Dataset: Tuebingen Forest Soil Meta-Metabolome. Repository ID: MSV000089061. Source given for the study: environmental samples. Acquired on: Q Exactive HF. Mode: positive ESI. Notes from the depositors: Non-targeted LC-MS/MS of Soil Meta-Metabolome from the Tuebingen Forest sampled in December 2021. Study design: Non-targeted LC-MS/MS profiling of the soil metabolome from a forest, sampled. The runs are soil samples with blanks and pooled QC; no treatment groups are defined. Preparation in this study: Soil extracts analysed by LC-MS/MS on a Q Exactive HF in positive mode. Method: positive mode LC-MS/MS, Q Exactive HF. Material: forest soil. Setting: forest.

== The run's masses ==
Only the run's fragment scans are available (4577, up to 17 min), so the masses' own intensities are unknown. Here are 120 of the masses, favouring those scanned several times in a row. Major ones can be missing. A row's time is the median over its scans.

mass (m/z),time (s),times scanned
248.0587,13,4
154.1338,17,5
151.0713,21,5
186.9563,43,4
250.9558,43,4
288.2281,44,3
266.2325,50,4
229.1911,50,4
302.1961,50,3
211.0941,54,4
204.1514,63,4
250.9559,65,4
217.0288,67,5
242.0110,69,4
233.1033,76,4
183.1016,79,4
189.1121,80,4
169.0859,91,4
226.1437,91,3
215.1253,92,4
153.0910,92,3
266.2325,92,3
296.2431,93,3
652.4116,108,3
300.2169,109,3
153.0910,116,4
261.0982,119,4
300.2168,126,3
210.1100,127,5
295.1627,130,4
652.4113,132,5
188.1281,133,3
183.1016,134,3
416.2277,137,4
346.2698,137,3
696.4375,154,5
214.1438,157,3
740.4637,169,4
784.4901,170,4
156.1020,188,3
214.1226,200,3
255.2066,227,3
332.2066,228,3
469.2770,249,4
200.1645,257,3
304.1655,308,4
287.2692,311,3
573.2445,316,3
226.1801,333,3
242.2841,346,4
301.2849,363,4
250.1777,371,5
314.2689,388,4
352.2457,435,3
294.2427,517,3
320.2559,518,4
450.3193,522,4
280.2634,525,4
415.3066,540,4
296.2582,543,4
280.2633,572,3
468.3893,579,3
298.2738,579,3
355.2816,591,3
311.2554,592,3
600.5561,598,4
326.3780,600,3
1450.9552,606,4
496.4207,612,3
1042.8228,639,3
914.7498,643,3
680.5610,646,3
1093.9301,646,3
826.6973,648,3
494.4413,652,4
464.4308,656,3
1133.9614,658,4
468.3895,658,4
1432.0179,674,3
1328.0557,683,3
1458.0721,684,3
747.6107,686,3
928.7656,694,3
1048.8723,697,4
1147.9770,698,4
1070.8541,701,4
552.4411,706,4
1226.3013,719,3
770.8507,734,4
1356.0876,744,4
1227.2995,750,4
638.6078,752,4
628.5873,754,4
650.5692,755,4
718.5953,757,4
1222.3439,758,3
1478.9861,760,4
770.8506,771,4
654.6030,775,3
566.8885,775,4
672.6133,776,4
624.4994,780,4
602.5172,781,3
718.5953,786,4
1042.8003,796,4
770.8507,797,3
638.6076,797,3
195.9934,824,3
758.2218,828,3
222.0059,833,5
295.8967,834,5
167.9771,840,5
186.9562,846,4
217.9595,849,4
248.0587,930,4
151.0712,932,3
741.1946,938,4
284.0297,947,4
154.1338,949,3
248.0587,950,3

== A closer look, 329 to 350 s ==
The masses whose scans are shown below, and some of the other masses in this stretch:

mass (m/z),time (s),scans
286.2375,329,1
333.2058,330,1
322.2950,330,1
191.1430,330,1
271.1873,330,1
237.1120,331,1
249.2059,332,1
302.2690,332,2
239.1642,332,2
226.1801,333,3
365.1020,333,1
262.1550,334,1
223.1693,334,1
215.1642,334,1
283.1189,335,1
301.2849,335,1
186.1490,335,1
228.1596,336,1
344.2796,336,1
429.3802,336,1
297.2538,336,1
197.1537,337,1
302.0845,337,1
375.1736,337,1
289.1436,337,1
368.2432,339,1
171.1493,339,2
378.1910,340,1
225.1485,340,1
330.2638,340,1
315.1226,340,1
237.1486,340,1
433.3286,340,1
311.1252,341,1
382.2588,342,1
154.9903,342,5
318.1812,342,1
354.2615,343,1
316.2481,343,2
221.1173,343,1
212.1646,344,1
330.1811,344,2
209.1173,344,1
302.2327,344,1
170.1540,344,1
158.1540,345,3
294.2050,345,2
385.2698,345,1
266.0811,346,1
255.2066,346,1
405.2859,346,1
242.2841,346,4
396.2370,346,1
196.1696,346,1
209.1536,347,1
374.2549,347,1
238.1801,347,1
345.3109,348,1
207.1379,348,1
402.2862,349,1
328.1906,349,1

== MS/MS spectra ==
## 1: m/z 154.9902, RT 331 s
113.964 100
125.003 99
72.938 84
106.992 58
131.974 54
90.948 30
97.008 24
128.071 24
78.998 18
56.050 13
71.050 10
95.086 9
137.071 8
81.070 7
Reads as iron adduct ion (FeC4H7N2O+).

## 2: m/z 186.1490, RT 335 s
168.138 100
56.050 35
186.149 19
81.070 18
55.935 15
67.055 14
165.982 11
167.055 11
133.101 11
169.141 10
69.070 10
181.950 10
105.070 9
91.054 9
Ion C10H20NO2+, likely [M+H]+ of C10H19NO2; structure open.
Possible structures for C10H19NO2 [M+H]+ (probability): 0.05 Atagabalin, CC1CC(CN)(CC(=O)O)CC1C; 0.05 10-iminodecanoic acid, N=CCCCCCCCCC(=O)O; 0.90 something else
Annotated peaks: 56.050 C3H6N+; 67.055 C5H7+; 69.070 C5H9+; 81.070 C6H9+; 91.054 C7H7+; 105.070 C8H9+; 133.101 C10H13+ loss of 2 H2O + NH3; 168.138 C10H18NO+ loss of H2O; 186.149 C10H20NO2+ precursor

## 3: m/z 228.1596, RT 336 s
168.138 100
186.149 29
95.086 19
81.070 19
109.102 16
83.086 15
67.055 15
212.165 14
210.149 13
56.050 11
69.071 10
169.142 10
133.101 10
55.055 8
Ion C12H22NO3+, likely [M+H]+ of C12H21NO3; structure open.
Annotated peaks: 55.055 C4H7+; 56.050 C3H6N+; 67.055 C5H7+; 69.071 C5H9+; 81.070 C6H9+; 83.086 C6H11+; 95.086 C7H11+; 109.102 C8H13+; 133.101 C10H13+; 168.138 C10H18NO+ loss of C2H4O2; 186.149 C10H20NO2+ loss of C2H2O; 210.149 C12H20NO2+ loss of H2O

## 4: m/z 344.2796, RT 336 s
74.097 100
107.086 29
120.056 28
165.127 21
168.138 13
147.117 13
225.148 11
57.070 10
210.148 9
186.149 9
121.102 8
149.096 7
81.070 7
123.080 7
Best ion formula, uncertain: C19H38NO4+.
Annotated peaks: 57.070 C4H9+; 74.097 C4H12N+; 81.070 C6H9+; 107.086 C8H11+; 121.102 C9H13+; 123.080 C8H11O+; 147.117 C11H15+; 149.096 C10H13O+; 165.127 C11H17O+; 168.138 C10H18NO+; 186.149 C10H20NO2+

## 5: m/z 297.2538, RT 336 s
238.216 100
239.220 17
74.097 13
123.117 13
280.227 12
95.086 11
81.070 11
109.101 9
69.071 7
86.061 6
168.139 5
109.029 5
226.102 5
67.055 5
Best ion formula, uncertain: C17H33N2O2+.
Annotated peaks: 67.055 C5H7+; 69.071 C5H9+; 74.097 C4H12N+; 81.070 C6H9+; 86.061 C4H8NO+; 95.086 C7H11+; 109.029 C6H5O2+; 109.101 C8H13+; 123.117 C9H15+; 168.139 C10H18NO+; 238.216 C15H28NO+ loss of C2H5NO; 280.227 C17H30NO2+ loss of NH3

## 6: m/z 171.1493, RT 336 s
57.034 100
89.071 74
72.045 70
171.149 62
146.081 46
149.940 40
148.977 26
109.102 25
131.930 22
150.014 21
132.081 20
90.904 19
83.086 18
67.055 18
Ion C9H19N2O+, likely [M+H]+ of C9H18N2O; structure open.
Annotated peaks: 57.034 C3H5O+; 67.055 C5H7+; 72.045 C3H6NO+ loss of C6H13N; 83.086 C6H11+ loss of C3H8N2O; 89.071 C3H9N2O+ loss of C6H10; 109.102 C8H13+ loss of CH6N2O; 171.149 C9H19N2O+ precursor

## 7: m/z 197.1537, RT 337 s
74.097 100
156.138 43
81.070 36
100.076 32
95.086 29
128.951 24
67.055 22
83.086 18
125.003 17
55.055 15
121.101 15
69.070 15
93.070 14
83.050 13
Composition C12H21O2+; not identified further. Some main peaks are unassigned, so the spectrum may be mixed.

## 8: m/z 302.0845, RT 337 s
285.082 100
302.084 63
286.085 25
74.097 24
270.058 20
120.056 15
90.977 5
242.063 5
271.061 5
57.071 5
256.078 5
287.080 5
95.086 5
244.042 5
By mass alone: 120.056 C6H6N3+, 74.097 C4H12N+.

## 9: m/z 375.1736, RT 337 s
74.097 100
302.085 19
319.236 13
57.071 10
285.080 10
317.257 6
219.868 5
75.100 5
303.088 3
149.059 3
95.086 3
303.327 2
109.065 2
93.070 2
By mass alone: 74.097 C4H12N+. Formula candidates: C20H27N2O3S+ 0.38.

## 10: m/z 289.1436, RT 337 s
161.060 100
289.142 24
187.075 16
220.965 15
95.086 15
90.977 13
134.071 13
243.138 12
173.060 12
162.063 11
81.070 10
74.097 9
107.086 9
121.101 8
Tentatively CC1(C(=O)O)CCCC2(C)c3ccc(O)cc3C(=O)CC12 (C17H20O4, [M+H]+).
Possible structures for C17H20O4 [M+H]+ (probability): 0.64 CC1(C(=O)O)CCCC2(C)c3ccc(O)cc3C(=O)CC12; 0.03 CC1(C(=O)O)CCCC2(C)c3cc(O)ccc3C(=O)CC12 (in silico); 0.33 something else
Annotated peaks: 81.070 C6H9+; 95.086 C7H11+; 107.086 C8H11+; 121.101 C9H13+; 161.060 C10H9O2+; 173.060 C11H9O2+; 187.075 C12H11O2+; 289.142 C17H21O4+ precursor

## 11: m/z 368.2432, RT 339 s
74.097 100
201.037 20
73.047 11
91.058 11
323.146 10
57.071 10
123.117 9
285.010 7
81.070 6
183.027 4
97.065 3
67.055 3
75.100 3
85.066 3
Best ion formula, uncertain: C20H34NO5+.
Annotated peaks: 57.071 C4H9+; 74.097 C4H12N+; 81.070 C6H9+; 123.117 C9H15+

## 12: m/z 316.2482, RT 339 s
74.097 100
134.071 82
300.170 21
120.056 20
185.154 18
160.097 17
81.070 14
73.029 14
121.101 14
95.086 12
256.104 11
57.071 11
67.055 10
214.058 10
Composition C17H34NO4+; not identified further.
Annotated peaks: 57.071 C4H9+; 67.055 C5H7+; 73.029 C3H5O2+; 81.070 C6H9+; 95.086 C7H11+; 121.101 C9H13+; 160.097 C7H14NO3+; 185.154 C11H21O2+

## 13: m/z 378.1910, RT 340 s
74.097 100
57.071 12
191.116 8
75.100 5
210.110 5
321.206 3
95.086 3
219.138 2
Composition C20H28NO6+; not identified further. Class: Phenol esters.
Annotated peaks: 57.071 C4H9+

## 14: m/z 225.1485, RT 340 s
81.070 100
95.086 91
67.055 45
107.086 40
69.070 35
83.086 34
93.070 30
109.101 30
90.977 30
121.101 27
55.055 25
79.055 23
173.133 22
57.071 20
Composition C13H21O3+; not identified further.
Annotated peaks: 55.055 C4H7+; 57.071 C4H9+; 67.055 C5H7+; 69.070 C5H9+; 79.055 C6H7+; 81.070 C6H9+; 83.086 C6H11+; 93.070 C7H9+; 95.086 C7H11+; 107.086 C8H11+; 109.101 C8H13+; 121.101 C9H13+

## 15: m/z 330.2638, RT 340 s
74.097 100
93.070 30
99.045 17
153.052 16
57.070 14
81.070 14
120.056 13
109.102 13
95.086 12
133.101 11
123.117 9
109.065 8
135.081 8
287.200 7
Composition C18H36NO4+; not identified further.
Annotated peaks: 57.070 C4H9+; 81.070 C6H9+; 93.070 C7H9+; 95.086 C7H11+; 99.045 C5H7O2+; 109.065 C7H9O+; 109.102 C8H13+; 123.117 C9H15+; 133.101 C10H13+; 135.081 C9H11O+

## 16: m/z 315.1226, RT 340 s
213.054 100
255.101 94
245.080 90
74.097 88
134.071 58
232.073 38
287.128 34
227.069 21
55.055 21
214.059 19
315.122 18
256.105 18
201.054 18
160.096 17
Composition C18H19O5+; not identified further.

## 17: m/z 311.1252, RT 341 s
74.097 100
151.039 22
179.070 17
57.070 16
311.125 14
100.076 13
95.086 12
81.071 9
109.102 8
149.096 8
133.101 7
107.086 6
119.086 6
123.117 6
Elutes with scan 10, and together they fit one molecule, C17H20O4, as [M+H]+ there and [M+Na]+ here. So this ion is probably C17H20NaO4+.

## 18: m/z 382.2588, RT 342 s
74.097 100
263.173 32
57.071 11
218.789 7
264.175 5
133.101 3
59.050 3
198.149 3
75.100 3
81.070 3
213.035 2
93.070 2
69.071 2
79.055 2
Best ion formula, uncertain: C21H36NO5+.
Annotated peaks: 57.071 C4H9+; 74.097 C4H12N+

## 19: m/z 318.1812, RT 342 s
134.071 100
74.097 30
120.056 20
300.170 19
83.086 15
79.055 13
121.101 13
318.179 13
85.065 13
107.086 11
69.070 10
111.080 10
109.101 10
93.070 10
Best ion formula, uncertain: C17H24N3O3+.
Annotated peaks: 69.070 C5H9+; 74.097 C4H12N+; 79.055 C6H7+; 83.086 C6H11+; 85.065 C5H9O+; 93.070 C7H9+; 107.086 C8H11+; 109.101 C8H13+; 111.080 C7H11O+; 120.056 C6H6N3+; 121.101 C9H13+; 134.071 C7H8N3+; 318.179 C17H24N3O3+ precursor

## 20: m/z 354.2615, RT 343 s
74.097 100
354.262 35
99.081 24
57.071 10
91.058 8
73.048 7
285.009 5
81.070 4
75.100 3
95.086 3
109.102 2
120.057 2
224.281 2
By mass alone: 99.081 C6H11O+, 74.097 C4H12N+.

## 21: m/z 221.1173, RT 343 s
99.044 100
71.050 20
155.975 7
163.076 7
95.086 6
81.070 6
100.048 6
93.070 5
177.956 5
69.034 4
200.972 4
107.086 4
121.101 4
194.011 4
Composition C13H17O3+; not identified further. May be an in-source fragment.
Annotated peaks: 69.034 C4H5O+; 71.050 C4H7O+; 81.070 C6H9+; 93.070 C7H9+; 95.086 C7H11+; 99.044 C5H7O2+; 107.086 C8H11+; 121.101 C9H13+; 163.076 C10H11O2+ loss of C3H6O

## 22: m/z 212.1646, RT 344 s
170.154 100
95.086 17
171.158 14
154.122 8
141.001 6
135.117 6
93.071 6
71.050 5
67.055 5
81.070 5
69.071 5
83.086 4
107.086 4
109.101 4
Ion C12H22NO2+, likely [M+H]+ of C12H21NO2; structure open.
Annotated peaks: 67.055 C5H7+; 69.071 C5H9+; 71.050 C4H7O+; 81.070 C6H9+; 83.086 C6H11+; 93.071 C7H9+; 95.086 C7H11+; 107.086 C8H11+; 135.117 C10H15+ loss of C2H7NO2; 154.122 C9H16NO+ loss of C3H6O; 170.154 C10H20NO+ loss of C2H2O

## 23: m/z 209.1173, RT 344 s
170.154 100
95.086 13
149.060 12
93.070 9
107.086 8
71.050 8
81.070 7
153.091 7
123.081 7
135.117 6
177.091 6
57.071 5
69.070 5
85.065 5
Best ion formula, uncertain: C12H17O3+. Some main peaks are unassigned, so the spectrum may be mixed.

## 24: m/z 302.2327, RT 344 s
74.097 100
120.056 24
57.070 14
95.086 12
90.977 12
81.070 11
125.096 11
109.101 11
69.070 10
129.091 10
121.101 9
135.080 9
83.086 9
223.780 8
Composition C16H32NO4+; not identified further.
Annotated peaks: 57.070 C4H9+; 69.070 C5H9+; 81.070 C6H9+; 83.086 C6H11+; 95.086 C7H11+; 109.101 C8H13+; 121.101 C9H13+; 125.096 C8H13O+; 129.091 C7H13O2+; 135.080 C9H11O+

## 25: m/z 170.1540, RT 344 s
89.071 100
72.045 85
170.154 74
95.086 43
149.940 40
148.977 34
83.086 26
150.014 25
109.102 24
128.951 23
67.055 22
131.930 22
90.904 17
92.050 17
Composition C10H20NO+; not identified further.

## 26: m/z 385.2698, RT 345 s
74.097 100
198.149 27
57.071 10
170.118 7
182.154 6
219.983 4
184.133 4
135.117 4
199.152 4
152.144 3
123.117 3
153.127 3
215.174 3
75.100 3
Best ion formula, uncertain: C20H37N2O5+. Another ion of the same compound would help confirm this.
Annotated peaks: 57.071 C4H9+; 74.097 C4H12N+; 170.118 C9H16NO2+; 182.154 C11H20NO+; 198.149 C11H20NO2+

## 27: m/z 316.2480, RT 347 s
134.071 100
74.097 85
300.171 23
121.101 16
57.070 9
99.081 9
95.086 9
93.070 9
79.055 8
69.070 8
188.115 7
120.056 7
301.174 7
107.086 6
Composition C17H34NO4+; not identified further.

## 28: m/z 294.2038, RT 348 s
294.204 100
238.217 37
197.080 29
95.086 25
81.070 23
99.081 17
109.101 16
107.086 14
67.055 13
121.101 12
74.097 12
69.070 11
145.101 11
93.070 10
By mass alone: 109.101 C8H13+, 99.081 C6H11O+, 95.086 C7H11+, 93.070 C7H9+, 81.070 C6H9+, 74.097 C4H12N+, 69.070 C5H9+.

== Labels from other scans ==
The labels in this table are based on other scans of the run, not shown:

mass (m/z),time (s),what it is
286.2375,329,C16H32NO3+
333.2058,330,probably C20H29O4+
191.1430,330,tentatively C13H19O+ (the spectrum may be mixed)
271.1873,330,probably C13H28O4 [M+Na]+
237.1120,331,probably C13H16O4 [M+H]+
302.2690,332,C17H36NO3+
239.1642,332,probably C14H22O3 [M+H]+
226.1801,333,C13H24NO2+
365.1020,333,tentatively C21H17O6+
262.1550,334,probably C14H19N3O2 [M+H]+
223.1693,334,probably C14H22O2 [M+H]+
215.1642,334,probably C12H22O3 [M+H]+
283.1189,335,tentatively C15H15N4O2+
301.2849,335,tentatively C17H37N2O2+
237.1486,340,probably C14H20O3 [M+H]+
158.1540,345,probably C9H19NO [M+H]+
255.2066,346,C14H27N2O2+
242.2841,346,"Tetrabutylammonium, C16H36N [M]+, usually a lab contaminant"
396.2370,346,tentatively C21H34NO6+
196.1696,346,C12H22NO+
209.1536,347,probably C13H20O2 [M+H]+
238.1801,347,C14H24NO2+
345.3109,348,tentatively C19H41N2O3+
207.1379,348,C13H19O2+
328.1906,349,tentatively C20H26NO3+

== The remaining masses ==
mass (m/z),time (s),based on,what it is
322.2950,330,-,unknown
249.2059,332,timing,probably [M+H]+ of the molecule that gives 271.1873 (C13H28O4)
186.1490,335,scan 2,probably C10H19NO2 [M+H]+
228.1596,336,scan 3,probably C12H21NO3 [M+H]+
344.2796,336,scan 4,tentatively C19H38NO4+
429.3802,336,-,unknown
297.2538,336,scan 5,tentatively C17H33N2O2+
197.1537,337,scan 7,probably C12H21O2+ (the spectrum may be mixed)
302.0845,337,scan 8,unknown
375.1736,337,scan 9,unknown
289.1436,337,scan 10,"tentatively CC1(C(=O)O)CCCC2(C)c3ccc(O)cc3C(=O)CC12, C17H20O4 [M+H]+"
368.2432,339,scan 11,tentatively C20H34NO5+
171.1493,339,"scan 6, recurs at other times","probably C9H18N2O [M+H]+ (perhaps background, or a peak's tail)"
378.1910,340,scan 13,C20H28NO6+
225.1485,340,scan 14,C13H21O3+
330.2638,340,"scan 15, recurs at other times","C18H36NO4+ (perhaps background, or a peak's tail)"
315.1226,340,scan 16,probably C18H19O5+
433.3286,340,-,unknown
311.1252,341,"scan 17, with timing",probably [M+Na]+ of the molecule that gives 289.1436 (tentatively CC1(C(=O)O)CCCC2(C)c3ccc(O)cc3C(=O)CC12)
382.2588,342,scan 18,tentatively C21H36NO5+
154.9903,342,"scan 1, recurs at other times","probably an iron adduct ion (perhaps background, or a peak's tail)"
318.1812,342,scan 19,tentatively C17H24N3O3+
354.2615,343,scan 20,unknown
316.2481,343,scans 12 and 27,C17H34NO4+
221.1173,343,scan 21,probably C13H17O3+
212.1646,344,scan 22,probably C12H21NO2 [M+H]+
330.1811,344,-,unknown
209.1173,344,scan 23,tentatively C12H17O3+ (the spectrum may be mixed)
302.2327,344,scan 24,C16H32NO4+
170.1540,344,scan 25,probably C10H20NO+
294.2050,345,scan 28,unknown
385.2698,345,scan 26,tentatively C20H37N2O5+
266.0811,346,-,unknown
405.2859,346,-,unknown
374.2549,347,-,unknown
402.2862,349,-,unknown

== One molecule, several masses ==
- At 330 s, 2 masses probably come from one molecule, C13H28O4: 271.1873 [M+Na]+ and 249.2059 [M+H]+.
- At 337 s, 2 masses probably come from one molecule, tentatively CC1(C(=O)O)CCCC2(C)c3ccc(O)cc3C(=O)CC12 (C17H20O4): 289.1436 [M+H]+ and 311.1252 [M+Na]+.